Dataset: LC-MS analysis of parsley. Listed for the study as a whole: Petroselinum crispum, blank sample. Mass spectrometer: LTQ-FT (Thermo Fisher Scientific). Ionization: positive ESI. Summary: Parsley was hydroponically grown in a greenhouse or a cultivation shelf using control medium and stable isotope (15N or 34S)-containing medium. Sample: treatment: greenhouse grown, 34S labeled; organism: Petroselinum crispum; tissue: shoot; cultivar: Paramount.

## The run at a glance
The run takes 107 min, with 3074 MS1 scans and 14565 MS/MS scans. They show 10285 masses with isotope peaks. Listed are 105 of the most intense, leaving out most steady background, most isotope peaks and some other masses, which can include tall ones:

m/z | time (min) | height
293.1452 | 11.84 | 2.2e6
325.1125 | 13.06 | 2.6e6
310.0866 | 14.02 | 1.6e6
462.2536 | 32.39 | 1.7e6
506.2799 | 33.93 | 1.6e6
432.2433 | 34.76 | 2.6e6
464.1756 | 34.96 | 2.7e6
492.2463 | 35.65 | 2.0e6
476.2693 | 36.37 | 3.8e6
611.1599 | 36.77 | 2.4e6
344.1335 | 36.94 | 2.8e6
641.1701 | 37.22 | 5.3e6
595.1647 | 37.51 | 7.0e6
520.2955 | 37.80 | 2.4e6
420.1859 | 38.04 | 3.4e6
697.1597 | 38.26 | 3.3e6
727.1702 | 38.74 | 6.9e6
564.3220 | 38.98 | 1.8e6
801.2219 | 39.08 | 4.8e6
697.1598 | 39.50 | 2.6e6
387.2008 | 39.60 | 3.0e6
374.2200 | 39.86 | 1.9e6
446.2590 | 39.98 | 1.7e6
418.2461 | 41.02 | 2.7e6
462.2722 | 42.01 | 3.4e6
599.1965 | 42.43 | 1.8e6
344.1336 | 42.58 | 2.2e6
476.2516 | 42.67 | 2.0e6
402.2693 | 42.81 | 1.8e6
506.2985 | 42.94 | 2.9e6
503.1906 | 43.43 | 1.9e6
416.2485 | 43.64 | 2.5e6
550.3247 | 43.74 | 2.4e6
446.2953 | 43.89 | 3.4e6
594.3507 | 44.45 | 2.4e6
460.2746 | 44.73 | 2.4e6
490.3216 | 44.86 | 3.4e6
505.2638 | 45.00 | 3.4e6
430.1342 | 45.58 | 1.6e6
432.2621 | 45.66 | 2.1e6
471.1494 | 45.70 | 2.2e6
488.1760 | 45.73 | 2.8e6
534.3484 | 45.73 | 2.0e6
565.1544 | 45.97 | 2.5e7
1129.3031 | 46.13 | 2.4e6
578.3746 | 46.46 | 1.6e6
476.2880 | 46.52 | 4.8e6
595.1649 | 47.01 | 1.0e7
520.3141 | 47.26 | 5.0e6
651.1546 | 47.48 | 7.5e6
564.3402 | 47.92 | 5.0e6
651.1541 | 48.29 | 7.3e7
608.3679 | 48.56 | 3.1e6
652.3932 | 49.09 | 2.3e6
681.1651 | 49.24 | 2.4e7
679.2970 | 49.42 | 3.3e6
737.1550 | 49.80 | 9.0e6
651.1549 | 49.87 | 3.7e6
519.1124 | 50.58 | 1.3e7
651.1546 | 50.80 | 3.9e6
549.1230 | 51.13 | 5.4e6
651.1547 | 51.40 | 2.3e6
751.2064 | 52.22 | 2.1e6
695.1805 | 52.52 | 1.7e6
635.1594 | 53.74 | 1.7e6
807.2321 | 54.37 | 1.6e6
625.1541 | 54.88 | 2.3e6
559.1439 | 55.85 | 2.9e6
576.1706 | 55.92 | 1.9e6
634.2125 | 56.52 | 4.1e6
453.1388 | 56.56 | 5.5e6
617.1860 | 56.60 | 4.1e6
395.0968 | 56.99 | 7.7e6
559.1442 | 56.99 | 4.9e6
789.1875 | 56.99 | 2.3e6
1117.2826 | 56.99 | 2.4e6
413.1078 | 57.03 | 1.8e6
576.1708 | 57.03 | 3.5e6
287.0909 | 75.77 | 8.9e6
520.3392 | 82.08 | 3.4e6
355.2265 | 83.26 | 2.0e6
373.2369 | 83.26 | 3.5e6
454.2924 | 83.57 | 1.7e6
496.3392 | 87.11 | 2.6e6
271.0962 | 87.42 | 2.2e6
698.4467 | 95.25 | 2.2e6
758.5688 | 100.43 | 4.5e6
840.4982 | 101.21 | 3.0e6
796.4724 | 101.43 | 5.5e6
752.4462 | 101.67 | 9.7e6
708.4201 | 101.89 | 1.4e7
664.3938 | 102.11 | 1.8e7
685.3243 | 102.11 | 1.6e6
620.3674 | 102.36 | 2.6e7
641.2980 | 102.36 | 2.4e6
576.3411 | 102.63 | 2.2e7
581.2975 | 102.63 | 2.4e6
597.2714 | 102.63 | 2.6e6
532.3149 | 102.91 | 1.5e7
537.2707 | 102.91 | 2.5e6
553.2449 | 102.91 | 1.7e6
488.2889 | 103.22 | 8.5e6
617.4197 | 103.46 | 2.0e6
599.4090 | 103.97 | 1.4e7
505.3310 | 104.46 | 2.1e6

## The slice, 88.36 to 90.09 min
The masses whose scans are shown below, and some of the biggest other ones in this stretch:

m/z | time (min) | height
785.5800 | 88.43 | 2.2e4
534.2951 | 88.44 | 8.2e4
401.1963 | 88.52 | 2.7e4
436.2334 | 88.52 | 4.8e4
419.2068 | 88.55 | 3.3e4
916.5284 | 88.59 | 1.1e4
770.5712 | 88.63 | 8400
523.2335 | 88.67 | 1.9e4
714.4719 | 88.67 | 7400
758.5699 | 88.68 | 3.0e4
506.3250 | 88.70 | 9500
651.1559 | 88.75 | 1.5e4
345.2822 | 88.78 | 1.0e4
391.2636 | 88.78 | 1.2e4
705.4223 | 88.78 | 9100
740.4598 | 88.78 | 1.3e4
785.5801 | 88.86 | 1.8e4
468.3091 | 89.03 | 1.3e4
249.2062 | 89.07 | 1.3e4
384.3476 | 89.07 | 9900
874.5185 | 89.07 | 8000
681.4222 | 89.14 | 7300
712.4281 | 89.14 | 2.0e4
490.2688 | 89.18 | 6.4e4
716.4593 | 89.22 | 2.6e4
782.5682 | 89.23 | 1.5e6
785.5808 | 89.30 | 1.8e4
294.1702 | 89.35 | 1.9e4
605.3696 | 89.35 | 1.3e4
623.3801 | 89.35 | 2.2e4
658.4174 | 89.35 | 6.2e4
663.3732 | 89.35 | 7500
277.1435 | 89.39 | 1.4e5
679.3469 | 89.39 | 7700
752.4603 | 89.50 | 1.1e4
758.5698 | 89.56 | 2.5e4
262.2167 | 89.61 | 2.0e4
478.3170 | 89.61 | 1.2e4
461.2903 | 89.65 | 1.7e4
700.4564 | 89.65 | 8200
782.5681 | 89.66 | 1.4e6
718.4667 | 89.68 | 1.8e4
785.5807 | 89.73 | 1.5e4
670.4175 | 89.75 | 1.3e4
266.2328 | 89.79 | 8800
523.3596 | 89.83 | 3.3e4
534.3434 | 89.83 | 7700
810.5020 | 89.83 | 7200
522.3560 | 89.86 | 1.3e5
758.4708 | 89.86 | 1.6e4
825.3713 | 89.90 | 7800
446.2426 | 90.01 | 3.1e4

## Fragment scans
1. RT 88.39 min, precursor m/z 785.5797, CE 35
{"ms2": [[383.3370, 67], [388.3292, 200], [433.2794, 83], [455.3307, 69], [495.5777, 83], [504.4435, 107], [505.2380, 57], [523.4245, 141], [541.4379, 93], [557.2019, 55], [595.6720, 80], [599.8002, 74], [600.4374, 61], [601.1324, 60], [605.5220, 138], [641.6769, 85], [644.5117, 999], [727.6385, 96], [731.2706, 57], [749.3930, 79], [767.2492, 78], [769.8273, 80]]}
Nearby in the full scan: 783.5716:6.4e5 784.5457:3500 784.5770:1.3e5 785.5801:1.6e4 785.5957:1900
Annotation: Assigned product ions: 523.4245 C27H60N2O5P+, 504.4435 C32H58NO3+. Tentative composition C43H82N2O8P+.

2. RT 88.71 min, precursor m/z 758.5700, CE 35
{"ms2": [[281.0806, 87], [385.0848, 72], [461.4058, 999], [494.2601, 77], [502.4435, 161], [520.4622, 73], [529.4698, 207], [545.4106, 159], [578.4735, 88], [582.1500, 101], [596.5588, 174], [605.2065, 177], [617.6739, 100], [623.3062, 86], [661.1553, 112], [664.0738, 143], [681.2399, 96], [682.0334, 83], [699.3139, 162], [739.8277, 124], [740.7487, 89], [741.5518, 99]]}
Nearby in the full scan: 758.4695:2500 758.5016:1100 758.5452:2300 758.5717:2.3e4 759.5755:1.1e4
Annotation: Likely formula C42H80NO8P ([M+H]+, ion C42H81NO8P+). Likely class: Glycerophospholipids. This scan alone may not settle the call.

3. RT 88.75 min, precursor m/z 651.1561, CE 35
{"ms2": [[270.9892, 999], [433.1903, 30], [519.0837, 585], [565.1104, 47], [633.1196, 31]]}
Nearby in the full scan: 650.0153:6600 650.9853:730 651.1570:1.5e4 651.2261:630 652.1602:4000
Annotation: Formula candidates: C21H37N2O17P2+, score 0.20. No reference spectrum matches.

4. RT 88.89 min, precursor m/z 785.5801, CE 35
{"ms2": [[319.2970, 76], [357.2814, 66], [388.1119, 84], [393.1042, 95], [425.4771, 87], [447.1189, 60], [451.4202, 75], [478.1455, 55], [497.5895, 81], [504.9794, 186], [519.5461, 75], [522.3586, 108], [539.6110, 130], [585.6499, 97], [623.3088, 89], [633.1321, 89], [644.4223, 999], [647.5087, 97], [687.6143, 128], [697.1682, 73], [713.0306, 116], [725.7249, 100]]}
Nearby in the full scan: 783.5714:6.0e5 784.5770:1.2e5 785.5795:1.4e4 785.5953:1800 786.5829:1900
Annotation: Tentative composition C43H82N2O8P+.

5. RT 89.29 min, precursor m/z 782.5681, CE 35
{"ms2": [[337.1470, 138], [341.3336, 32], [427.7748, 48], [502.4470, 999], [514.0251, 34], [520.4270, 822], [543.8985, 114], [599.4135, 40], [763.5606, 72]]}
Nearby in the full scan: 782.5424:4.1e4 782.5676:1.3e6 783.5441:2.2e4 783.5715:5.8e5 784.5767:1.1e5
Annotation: Tentatively the lipid PC 36:4 (C44H80NO8P, [M+H]+).

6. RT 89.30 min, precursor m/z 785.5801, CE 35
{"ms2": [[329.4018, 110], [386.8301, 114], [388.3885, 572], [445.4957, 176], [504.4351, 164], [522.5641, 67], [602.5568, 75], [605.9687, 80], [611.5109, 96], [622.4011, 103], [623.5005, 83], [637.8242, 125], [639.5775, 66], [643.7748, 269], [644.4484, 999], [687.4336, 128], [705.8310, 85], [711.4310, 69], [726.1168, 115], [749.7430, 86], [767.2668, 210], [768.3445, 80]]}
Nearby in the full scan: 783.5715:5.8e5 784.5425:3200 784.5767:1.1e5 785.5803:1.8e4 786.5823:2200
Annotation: Tentative composition C43H82N2O8P+. Some main peaks are unassigned, so the spectrum may be mixed.

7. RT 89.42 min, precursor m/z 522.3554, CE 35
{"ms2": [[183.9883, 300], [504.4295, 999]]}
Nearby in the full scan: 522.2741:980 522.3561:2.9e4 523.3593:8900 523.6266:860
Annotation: Tentative composition C26H53NO7P+. This scan alone may not settle the call. Some main peaks are unassigned, so the spectrum may be mixed.

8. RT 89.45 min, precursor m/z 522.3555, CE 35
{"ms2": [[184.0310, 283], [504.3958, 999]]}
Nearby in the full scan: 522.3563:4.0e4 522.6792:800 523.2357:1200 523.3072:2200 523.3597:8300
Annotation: Tentative composition C26H53NO7P+. Some main peaks are unassigned, so the spectrum may be mixed.

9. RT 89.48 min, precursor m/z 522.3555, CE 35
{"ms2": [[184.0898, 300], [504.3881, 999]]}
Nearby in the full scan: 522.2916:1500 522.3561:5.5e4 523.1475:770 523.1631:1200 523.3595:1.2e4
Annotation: Tentative composition C26H53NO7P+. This scan alone may not settle the call. Some main peaks are unassigned, so the spectrum may be mixed.

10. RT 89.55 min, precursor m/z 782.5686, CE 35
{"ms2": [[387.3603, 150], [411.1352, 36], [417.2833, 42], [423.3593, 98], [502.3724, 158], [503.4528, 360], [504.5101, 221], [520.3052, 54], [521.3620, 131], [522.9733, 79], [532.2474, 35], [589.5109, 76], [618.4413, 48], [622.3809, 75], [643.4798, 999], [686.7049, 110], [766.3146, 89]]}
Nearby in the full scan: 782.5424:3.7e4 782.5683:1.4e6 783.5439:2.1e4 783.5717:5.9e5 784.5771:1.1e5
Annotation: Tentative composition C44H81NO8P+. This scan alone may not settle the call.

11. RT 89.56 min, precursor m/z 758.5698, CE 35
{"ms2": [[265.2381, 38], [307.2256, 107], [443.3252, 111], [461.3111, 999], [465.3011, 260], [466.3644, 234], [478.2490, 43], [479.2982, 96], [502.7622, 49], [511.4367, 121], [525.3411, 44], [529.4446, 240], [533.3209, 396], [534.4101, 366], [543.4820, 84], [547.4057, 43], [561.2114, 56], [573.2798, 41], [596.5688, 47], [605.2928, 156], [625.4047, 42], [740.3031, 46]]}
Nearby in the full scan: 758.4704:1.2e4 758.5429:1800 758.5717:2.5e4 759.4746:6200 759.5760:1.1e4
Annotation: Fragment formulas: 511.4367 C31H59O5+, 466.3644 C24H53NO5P+, 307.2256 C19H31O3+. Tentative composition C42H81NO8P+.

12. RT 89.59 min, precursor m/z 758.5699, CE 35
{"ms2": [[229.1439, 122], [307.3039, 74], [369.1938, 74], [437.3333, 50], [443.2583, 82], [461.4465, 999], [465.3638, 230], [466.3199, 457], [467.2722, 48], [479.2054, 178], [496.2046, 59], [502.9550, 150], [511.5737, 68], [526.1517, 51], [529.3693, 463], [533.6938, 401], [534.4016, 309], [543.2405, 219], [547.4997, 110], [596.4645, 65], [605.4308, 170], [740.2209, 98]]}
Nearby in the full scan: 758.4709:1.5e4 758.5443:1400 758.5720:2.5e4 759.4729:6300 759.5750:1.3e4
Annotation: Tentative composition C42H81NO8P+. This scan alone may not settle the call.

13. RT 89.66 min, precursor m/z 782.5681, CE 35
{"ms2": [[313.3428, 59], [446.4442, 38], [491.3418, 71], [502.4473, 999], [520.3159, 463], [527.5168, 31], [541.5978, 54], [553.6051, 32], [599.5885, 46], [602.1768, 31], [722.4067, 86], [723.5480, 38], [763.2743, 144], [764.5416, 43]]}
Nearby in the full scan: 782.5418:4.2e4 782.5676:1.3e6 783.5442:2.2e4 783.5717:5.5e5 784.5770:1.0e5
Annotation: Tentative composition C44H81NO8P+.

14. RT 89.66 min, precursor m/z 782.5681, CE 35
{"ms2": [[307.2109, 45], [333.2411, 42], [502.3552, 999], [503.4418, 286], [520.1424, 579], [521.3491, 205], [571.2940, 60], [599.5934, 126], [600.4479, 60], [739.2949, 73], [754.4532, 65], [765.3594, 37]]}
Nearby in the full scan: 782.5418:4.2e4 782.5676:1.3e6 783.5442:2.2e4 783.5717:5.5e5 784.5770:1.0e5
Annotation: Tentative composition C44H81NO8P+.

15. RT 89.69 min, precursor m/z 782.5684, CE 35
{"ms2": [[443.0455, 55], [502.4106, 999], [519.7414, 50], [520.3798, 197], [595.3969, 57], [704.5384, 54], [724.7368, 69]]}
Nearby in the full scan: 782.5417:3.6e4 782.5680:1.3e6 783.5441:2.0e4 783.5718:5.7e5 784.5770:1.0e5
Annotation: Tentative composition C44H81NO8P+.

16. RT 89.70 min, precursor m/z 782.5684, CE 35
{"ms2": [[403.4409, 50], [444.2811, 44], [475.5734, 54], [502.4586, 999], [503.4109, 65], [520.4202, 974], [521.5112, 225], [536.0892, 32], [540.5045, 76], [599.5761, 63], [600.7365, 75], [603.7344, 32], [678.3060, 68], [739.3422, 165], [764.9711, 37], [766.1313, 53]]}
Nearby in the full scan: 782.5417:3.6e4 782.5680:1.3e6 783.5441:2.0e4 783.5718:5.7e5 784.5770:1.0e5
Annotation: Fragment formulas: 599.5761 C41H75O2+, 503.4109 C32H55O4+. Tentative composition C44H81NO8P+.

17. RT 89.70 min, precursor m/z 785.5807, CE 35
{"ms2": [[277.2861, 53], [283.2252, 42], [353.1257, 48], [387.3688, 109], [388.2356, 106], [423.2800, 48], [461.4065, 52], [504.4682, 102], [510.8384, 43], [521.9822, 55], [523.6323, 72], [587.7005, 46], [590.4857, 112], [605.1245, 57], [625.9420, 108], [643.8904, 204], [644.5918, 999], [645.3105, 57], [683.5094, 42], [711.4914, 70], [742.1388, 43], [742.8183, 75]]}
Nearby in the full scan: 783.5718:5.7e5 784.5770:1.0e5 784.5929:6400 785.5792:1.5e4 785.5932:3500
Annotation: Tentatively the lipid PE 38:4 (C43H78NO8P, [M+NH4]+).

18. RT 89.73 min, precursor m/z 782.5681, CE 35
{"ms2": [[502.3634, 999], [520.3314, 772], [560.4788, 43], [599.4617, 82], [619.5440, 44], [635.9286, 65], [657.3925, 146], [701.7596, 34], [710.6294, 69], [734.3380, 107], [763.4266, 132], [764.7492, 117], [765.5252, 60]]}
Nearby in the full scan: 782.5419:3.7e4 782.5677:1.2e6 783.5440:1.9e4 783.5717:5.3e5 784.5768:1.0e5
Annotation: Fragment formulas: 560.4788 C32H67NO4P+, 502.3634 C27H53NO5P+. Tentative composition C44H81NO8P+.

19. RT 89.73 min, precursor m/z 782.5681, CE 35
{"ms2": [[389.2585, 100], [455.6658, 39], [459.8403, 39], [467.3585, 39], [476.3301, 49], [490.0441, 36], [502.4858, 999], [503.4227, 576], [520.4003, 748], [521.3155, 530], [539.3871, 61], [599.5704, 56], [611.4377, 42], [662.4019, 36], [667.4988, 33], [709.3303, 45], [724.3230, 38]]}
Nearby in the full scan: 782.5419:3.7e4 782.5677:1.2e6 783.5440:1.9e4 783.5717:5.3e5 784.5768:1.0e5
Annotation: Fragment formulas: 539.3871 C31H56O5P+, 520.4003 C31H54NO5+, 503.4227 C29H60O4P+, 476.3301 C28H47NO3P+. Tentatively the lipid PC 36:4 (C44H80NO8P, [M+H]+).

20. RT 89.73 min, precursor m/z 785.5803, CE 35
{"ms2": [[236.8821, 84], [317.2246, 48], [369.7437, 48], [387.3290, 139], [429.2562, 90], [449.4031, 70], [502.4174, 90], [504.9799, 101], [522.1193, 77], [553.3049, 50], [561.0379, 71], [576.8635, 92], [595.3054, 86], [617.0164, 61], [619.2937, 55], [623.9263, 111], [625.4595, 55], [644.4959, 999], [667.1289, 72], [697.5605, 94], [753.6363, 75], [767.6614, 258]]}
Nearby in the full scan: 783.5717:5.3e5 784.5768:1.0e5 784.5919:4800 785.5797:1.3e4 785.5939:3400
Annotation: Assigned ions: 625.4595 C36H66O6P+, 317.2246 C17H34O3P+. Tentative composition C43H82N2O8P+. The spectrum may be mixed.

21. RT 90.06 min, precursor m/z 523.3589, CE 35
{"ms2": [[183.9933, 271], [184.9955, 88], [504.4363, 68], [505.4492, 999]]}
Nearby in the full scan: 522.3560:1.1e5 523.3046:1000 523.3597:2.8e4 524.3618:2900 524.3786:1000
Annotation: Tentative composition C26H53NO7P+. The selected precursor is its M+1 isotope peak.

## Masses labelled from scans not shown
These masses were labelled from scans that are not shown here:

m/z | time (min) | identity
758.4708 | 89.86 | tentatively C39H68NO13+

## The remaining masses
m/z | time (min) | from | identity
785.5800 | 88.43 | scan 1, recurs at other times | tentatively C43H82N2O8P+ (perhaps background, or a peak's tail)
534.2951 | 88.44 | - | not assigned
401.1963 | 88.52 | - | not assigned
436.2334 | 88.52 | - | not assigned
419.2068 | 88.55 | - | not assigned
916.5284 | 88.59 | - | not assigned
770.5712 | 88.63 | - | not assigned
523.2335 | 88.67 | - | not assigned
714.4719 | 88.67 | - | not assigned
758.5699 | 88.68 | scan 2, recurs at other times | probably C42H80NO8P [M+H]+ (perhaps background, or a peak's tail)
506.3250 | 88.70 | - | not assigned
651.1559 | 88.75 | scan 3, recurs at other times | not assigned (perhaps background, or a peak's tail)
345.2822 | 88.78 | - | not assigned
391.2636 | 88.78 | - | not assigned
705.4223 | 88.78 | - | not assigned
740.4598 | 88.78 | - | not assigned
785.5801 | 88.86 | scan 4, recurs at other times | tentatively C43H82N2O8P+ (perhaps background, or a peak's tail)
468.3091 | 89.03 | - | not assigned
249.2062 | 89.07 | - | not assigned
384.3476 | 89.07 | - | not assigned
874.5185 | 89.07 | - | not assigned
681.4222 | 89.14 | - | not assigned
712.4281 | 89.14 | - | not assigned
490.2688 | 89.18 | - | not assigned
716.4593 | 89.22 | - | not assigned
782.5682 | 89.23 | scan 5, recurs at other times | tentatively PC 36:4, C44H80NO8P [M+H]+ (perhaps background, or a peak's tail)
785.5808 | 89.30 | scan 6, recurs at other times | tentatively C43H82N2O8P+ (the spectrum may be mixed) (perhaps background, or a peak's tail)
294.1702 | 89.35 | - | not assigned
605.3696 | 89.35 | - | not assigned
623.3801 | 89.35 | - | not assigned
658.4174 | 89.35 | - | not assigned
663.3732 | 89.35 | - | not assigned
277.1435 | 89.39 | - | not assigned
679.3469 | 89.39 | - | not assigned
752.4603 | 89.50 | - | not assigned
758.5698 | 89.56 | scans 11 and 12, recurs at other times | tentatively C42H81NO8P+ (perhaps background, or a peak's tail)
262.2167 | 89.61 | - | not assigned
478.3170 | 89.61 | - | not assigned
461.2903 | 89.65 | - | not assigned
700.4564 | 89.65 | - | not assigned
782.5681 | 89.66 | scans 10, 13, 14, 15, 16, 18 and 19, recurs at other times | tentatively PC 36:4, C44H80NO8P [M+H]+ (perhaps background, or a peak's tail)
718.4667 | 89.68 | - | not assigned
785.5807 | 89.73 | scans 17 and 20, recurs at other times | tentatively PE 38:4, C43H78NO8P [M+NH4]+ (perhaps background, or a peak's tail)
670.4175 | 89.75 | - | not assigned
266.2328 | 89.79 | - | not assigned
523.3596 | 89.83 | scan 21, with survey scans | probably an isotope peak of 522.3560
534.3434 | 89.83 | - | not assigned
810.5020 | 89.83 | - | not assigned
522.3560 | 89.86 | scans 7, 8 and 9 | tentatively C26H53NO7P+ (the spectrum may be mixed)
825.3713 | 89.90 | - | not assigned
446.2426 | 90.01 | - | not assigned